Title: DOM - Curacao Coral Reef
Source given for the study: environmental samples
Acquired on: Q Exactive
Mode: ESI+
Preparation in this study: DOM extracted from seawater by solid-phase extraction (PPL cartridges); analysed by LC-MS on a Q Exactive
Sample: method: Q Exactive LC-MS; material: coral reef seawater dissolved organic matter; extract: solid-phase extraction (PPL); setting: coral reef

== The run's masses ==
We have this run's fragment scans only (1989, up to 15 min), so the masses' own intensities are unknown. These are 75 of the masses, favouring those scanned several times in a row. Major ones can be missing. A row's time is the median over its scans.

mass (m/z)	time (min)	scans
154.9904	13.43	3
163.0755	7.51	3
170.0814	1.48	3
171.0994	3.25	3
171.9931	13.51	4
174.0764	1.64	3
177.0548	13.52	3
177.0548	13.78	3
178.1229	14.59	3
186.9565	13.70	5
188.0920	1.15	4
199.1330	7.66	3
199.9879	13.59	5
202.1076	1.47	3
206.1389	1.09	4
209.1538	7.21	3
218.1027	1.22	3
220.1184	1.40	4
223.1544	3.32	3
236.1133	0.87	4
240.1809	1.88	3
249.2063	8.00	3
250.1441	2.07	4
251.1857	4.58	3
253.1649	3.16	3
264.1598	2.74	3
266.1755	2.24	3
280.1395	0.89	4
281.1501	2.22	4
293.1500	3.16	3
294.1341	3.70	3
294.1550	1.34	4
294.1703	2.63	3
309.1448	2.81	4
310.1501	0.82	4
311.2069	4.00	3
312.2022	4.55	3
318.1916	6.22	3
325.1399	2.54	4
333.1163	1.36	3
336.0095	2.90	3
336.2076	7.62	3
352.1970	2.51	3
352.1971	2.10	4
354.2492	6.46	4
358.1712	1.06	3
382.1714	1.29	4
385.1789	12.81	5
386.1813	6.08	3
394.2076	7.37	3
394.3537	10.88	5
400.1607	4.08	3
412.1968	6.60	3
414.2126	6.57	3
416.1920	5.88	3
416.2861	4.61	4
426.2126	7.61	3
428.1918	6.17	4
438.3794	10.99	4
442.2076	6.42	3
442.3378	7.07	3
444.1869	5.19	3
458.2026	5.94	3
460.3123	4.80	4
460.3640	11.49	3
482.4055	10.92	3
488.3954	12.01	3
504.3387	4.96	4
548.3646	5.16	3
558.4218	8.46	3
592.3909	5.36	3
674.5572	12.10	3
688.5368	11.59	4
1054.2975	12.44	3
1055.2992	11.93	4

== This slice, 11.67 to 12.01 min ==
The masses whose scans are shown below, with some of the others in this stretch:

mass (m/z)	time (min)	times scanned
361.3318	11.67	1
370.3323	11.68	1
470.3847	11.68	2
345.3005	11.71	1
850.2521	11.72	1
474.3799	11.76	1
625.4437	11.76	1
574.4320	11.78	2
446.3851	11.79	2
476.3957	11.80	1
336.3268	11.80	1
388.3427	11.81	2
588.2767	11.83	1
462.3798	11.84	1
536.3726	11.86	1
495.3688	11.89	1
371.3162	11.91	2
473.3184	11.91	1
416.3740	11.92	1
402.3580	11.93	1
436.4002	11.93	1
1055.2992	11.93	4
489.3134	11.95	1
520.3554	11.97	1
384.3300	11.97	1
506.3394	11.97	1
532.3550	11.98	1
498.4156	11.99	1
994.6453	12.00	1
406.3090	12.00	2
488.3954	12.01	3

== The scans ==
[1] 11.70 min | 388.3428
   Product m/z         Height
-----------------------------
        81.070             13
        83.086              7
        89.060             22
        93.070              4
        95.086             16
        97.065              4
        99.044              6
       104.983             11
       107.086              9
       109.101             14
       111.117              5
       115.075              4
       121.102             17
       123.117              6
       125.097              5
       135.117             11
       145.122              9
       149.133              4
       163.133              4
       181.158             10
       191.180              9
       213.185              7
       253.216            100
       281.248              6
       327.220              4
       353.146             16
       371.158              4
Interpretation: Ion formula probably C22H46NO4+.

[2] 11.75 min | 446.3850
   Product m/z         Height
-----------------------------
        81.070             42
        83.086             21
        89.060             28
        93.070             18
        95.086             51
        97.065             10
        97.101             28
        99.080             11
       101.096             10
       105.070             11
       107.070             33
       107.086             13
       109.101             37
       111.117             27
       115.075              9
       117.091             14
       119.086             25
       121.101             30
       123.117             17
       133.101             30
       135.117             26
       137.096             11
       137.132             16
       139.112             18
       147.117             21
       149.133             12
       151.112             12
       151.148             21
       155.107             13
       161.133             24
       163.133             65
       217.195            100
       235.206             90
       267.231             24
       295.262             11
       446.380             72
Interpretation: Candidate ion formulas, none certain: C25H52NO5+, score 0.82. Under C25H52NO5+: peaks explained: 235.206 C16H27O+, 217.195 C16H25+, 163.133 C8H19O3+, 161.133 C12H17+, 155.107 C9H15O2+, 151.148 C11H19+, 151.112 C10H15O+, 149.133 C11H17+, 147.117 C11H15+, 139.112 C9H15O+, 137.132 C10H17+, 137.096 C9H13O+, 135.117 C10H15+, 133.101 C10H13+, 123.117 C9H15+, 121.101 C9H13+, 119.086 C9H11+, 117.091 C6H13O2+, 115.075 C6H11O2+, 111.117 C8H15+, 109.101 C8H13+, 107.086 C8H11+, 107.070 C4H11O3+, 105.070 C8H9+, 101.096 C6H13O+, 99.080 C6H11O+, 97.101 C7H13+, 97.065 C6H9O+, 95.086 C7H11+, 93.070 C7H9+, 83.086 C6H11+, 81.070 C6H9+. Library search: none.

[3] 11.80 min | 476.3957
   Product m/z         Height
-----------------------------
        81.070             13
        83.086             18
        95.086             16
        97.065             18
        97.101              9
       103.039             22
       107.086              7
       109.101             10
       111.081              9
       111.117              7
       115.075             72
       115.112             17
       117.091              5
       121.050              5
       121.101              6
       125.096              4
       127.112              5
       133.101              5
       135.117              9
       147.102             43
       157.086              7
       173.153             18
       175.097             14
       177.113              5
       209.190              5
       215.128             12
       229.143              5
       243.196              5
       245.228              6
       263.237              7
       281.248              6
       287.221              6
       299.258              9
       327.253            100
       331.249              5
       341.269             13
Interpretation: Ion formula probably C26H54NO6+. This scan alone may not settle the call. (p = 0.70).
Peak formulas, by exact mass: m/z 81.070 C6H9+; m/z 83.086 C6H11+; m/z 95.086 C7H11+; m/z 97.065 C6H9O+; m/z 97.101 C7H13+; m/z 103.039 C4H7O3+; m/z 107.086 C8H11+; m/z 109.101 C8H13+; m/z 111.081 C7H11O+; m/z 111.117 C8H15+; m/z 115.075 C6H11O2+; m/z 115.112 C7H15O+; m/z 117.091 C6H13O2+; m/z 121.050 C4H9O4+; m/z 121.101 C9H13+; m/z 125.096 C8H13O+; m/z 127.112 C8H15O+; m/z 133.101 C10H13+; m/z 135.117 C10H15+; m/z 147.102 C7H15O3+; m/z 157.086 C8H13O3+; m/z 173.153 C10H21O2+; m/z 175.097 C8H15O4+; m/z 209.190 C14H25O+; m/z 215.128 C11H19O4+; m/z 229.143 C12H21O4+; m/z 243.196 C14H27O3+; m/z 287.221 C16H31O4+; m/z 299.258 C18H35O3+; m/z 331.249 C18H35O5+

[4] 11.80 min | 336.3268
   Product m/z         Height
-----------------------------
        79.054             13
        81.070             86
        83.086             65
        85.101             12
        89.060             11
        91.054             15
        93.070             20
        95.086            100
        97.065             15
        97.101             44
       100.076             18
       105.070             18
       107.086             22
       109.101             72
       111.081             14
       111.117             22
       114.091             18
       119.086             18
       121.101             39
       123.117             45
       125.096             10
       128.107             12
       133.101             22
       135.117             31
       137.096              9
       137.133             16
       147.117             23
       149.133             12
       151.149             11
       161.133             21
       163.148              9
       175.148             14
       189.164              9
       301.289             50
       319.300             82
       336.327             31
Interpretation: C22H42NO+; most likely C22H41NO as [M+H]+. No structure assigned. (p = 0.95).
Peak formulas, by exact mass: m/z 79.054 C6H7+; m/z 81.070 C6H9+; m/z 83.086 C6H11+; m/z 85.101 C6H13+; m/z 91.054 C7H7+; m/z 93.070 C7H9+; m/z 95.086 C7H11+; m/z 97.065 C6H9O+; m/z 97.101 C7H13+; m/z 100.076 C5H10NO+; m/z 105.070 C8H9+; m/z 107.086 C8H11+; m/z 109.101 C8H13+; m/z 111.081 C7H11O+; m/z 111.117 C8H15+; m/z 114.091 C6H12NO+; m/z 119.086 C9H11+; m/z 121.101 C9H13+; m/z 123.117 C9H15+; m/z 125.096 C8H13O+; m/z 128.107 C7H14NO+; m/z 133.101 C10H13+; m/z 135.117 C10H15+; m/z 137.096 C9H13O+; m/z 137.133 C10H17+; m/z 147.117 C11H15+; m/z 149.133 C11H17+; m/z 151.149 C11H19+; m/z 161.133 C12H17+; m/z 163.148 C12H19+; m/z 175.148 C13H19+; m/z 301.289 C22H37+ loss of H2O + NH3; m/z 319.300 C22H39O+ loss of NH3; m/z 336.327 C22H42NO+ precursor

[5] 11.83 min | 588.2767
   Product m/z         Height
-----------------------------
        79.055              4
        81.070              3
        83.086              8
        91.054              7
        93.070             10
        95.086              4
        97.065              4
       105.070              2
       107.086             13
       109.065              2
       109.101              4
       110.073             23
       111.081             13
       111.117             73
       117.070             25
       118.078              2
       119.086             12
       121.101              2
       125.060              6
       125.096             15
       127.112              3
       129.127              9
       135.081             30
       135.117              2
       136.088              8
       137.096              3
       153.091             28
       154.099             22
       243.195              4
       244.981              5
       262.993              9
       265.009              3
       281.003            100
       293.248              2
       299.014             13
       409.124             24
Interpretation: Fragments with one fitting formula: 153.091 C9H13O2+, 135.081 C9H11O+, 129.127 C8H17O+, 125.096 C8H13O+, 125.060 C7H9O2+, 119.086 C9H11+, 117.070 C9H9+, 111.117 C8H15+, 111.081 C7H11O+, 107.086 C8H11+, 93.070 C7H9+, 91.054 C7H7+, 83.086 C6H11+. Candidate ion formulas, none certain: C26H42N3O12+, score 0.09. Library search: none.

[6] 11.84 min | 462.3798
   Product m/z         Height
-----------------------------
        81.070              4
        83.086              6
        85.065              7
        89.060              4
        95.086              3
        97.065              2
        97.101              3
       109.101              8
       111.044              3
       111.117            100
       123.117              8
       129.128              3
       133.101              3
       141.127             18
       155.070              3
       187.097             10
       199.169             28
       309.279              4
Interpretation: C25H52NO6+; most likely C25H48O6 as [M+NH4]+. No structure assigned. (p = 0.71).
Peak formulas, by exact mass: m/z 83.086 C6H11+; m/z 85.065 C5H9O+; m/z 109.101 C8H13+; m/z 111.117 C8H15+; m/z 123.117 C9H15+; m/z 141.127 C9H17O+; m/z 187.097 C9H15O4+; m/z 199.169 C12H23O2+

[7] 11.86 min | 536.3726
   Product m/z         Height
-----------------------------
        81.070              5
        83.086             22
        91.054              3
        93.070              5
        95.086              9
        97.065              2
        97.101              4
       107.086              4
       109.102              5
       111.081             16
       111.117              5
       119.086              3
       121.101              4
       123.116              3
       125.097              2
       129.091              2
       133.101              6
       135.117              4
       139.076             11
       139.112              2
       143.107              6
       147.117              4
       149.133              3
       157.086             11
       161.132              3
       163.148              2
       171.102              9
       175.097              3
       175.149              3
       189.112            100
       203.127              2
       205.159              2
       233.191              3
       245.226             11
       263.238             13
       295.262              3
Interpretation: Fragments with one fitting formula: 171.102 C9H15O3+, 157.086 C8H13O3+, 143.107 C8H15O2+, 139.076 C8H11O2+, 133.101 C10H13+, 111.081 C7H11O+, 109.102 C8H13+, 95.086 C7H11+, 93.070 C7H9+, 83.086 C6H11+, 81.070 C6H9+. Candidate ion formulas, none certain: C27H55NO7P+, score 0.23; C34H50NO4+, score 0.16. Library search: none.

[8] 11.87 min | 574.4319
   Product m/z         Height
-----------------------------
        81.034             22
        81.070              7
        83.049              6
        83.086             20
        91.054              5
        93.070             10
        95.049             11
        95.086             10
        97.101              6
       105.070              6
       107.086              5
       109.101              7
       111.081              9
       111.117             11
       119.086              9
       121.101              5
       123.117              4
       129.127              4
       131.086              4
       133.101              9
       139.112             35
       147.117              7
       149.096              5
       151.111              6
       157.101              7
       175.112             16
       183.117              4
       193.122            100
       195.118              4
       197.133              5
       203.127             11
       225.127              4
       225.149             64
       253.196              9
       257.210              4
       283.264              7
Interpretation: C31H60NO8+; most likely C31H56O8 as [M+NH4]+. No structure assigned. This scan alone may not settle the call. (p = 0.76).
Peak formulas, by exact mass: m/z 81.034 C5H5O+; m/z 81.070 C6H9+; m/z 83.049 C5H7O+; m/z 83.086 C6H11+; m/z 91.054 C7H7+; m/z 93.070 C7H9+; m/z 95.049 C6H7O+; m/z 95.086 C7H11+; m/z 97.101 C7H13+; m/z 105.070 C8H9+; m/z 107.086 C8H11+; m/z 109.101 C8H13+; m/z 111.081 C7H11O+; m/z 111.117 C8H15+; m/z 119.086 C9H11+; m/z 121.101 C9H13+; m/z 129.127 C8H17O+; m/z 131.086 C10H11+; m/z 133.101 C10H13+; m/z 139.112 C9H15O+; m/z 147.117 C11H15+; m/z 149.096 C10H13O+; m/z 151.111 C10H15O+; m/z 157.101 C12H13+; m/z 175.112 C12H15O+; m/z 183.117 C14H15+; m/z 193.122 C12H17O2+; m/z 197.133 C15H17+; m/z 203.127 C10H19O4+; m/z 225.149 C13H21O3+; m/z 253.196 C19H25+; m/z 257.210 C15H29O3+; m/z 283.264 C18H35O2+

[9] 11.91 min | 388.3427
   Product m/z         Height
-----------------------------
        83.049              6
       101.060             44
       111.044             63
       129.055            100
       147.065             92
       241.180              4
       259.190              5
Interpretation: Composition C22H46NO4+; not identified further. (p = 1.00).
Peak formulas, by exact mass: m/z 83.049 C5H7O+; m/z 101.060 C5H9O2+; m/z 111.044 C6H7O2+; m/z 129.055 C6H9O3+; m/z 147.065 C6H11O4+; m/z 259.190 C14H27O4+

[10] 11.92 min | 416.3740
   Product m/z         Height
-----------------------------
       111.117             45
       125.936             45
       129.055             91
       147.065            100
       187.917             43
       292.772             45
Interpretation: Ion formula probably C24H50NO4+. (p = 0.73).
Chance of each structure for C24H46O4 [M+NH4]+: 10% 6-octadecoxy-6-oxohexanoic acid, CCCCCCCCCCCCCCCCCCOC(=O)CCCCC(=O)O; 6% dinonyl hexanedioate, CCCCCCCCCOC(=O)CCCCC(=O)OCCCCCCCCC; 4% 1-O-decyl 6-O-(6-methylheptyl) hexanedioate, CCCCCCCCCCOC(=O)CCCCC(=O)OCCCCCC(C)C; 3% 6-O-decyl 1-O-octyl hexanedioate, CCCCCCCCCCOC(=O)CCCCC(=O)OCCCCCCCC; 77% not listed
Peak formulas, by exact mass: m/z 111.117 C8H15+; m/z 129.055 C6H9O3+; m/z 147.065 C6H11O4+

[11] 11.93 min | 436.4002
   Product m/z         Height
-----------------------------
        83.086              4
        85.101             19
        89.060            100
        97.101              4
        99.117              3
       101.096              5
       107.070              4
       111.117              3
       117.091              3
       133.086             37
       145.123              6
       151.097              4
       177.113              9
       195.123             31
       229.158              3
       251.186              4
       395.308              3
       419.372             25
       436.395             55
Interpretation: Precursor loses NH3 to 419.372. Fragments with one fitting formula: 145.123 C8H17O2+, 133.086 C6H13O3+, 101.096 C6H13O+, 89.060 C4H9O2+, 85.101 C6H13+. Commonly read as 133.086 (polyethylene glycol unit), 89.060 (polyethylene glycol unit), though other structures fit. No confident formula. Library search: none.

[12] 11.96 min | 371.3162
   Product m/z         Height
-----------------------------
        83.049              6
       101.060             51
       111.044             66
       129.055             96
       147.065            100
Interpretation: Putatively Di(2-ethylhexyl) adipate (C22H42O4, [M+H]+): CCCCC(CC)COC(=O)CCCCC(=O)OCC(CC)CCCC.
Peak formulas, by exact mass: m/z 83.049 C5H7O+; m/z 101.060 C5H9O2+; m/z 111.044 C6H7O2+; m/z 129.055 C6H9O3+; m/z 147.065 C6H11O4+

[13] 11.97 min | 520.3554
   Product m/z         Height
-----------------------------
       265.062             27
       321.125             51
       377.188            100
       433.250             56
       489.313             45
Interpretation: Precursor loses CH5N to 489.313. Candidate ion formulas, none certain: C30H51NO4P+, score 0.41. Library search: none.

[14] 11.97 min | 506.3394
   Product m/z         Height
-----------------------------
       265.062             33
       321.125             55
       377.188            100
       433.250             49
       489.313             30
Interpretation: Tentatively bis(2,4-ditert-butylphenyl) methyl phosphate, COP(=O)(Oc1ccc(C(C)(C)C)cc1C(C)(C)C)Oc1ccc(C(C)(C)C)cc1C(C)(C)C (C29H45O4P, [M+NH4]+). (p = 0.64).
Chance of each structure for C29H45O4P [M+NH4]+: 64% bis(2,4-ditert-butylphenyl) methyl phosphate, COP(=O)(Oc1ccc(C(C)(C)C)cc1C(C)(C)C)Oc1ccc(C(C)(C)C)cc1C(C)(C)C; 36% not listed
Peak formulas, by exact mass: m/z 265.062 C13H14O4P+; m/z 321.125 C17H22O4P+; m/z 377.188 C21H30O4P+; m/z 433.250 C25H38O4P+ loss of C4H11N; m/z 489.313 C29H46O4P+ loss of NH3

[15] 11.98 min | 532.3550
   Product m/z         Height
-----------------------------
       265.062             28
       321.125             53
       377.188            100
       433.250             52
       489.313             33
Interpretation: Candidate ion formulas, none certain: C31H51NO4P+, score 0.20. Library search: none.

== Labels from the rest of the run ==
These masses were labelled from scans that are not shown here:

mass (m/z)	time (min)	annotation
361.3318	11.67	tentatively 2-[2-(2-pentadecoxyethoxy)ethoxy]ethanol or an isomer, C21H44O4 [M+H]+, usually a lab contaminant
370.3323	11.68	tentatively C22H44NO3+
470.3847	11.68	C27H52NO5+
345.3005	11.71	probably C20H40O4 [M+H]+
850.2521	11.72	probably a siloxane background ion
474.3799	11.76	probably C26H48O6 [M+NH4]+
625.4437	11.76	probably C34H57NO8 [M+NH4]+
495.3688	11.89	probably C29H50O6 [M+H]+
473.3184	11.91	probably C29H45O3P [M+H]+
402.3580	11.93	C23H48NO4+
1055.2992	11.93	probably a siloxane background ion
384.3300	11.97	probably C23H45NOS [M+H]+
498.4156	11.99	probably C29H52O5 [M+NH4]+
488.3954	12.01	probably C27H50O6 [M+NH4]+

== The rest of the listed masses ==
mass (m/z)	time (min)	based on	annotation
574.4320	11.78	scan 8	probably C31H56O8 [M+NH4]+
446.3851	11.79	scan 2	not assigned
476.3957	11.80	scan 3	tentatively C26H54NO6+
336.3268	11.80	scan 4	probably C22H41NO [M+H]+
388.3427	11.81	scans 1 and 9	tentatively C22H46NO4+
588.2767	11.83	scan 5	not assigned
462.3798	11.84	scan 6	probably C25H48O6 [M+NH4]+
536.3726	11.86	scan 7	not assigned
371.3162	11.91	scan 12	putatively Di(2-ethylhexyl) adipate, C22H42O4 [M+H]+, usually a lab contaminant
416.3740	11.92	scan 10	tentatively C24H50NO4+
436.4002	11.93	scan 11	not assigned
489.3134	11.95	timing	probably [M+H]+ of the molecule that gives 506.3394 (tentatively bis(2,4-ditert-butylphenyl) methyl phosphate), usually a lab contaminant
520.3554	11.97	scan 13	not assigned
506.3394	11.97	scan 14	tentatively bis(2,4-ditert-butylphenyl) methyl phosphate, C29H45O4P [M+NH4]+, usually a lab contaminant
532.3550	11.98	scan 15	not assigned
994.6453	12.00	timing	probably [2M+NH4]+ of the molecule that gives 506.3394 (tentatively bis(2,4-ditert-butylphenyl) methyl phosphate), usually a lab contaminant
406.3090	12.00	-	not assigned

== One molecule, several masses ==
- At 11.97 min, 3 masses probably come from one molecule, tentatively bis(2,4-ditert-butylphenyl) methyl phosphate (C29H45O4P), usually a lab contaminant: 506.3394 [M+NH4]+, 489.3134 [M+H]+ and 994.6453 [2M+NH4]+.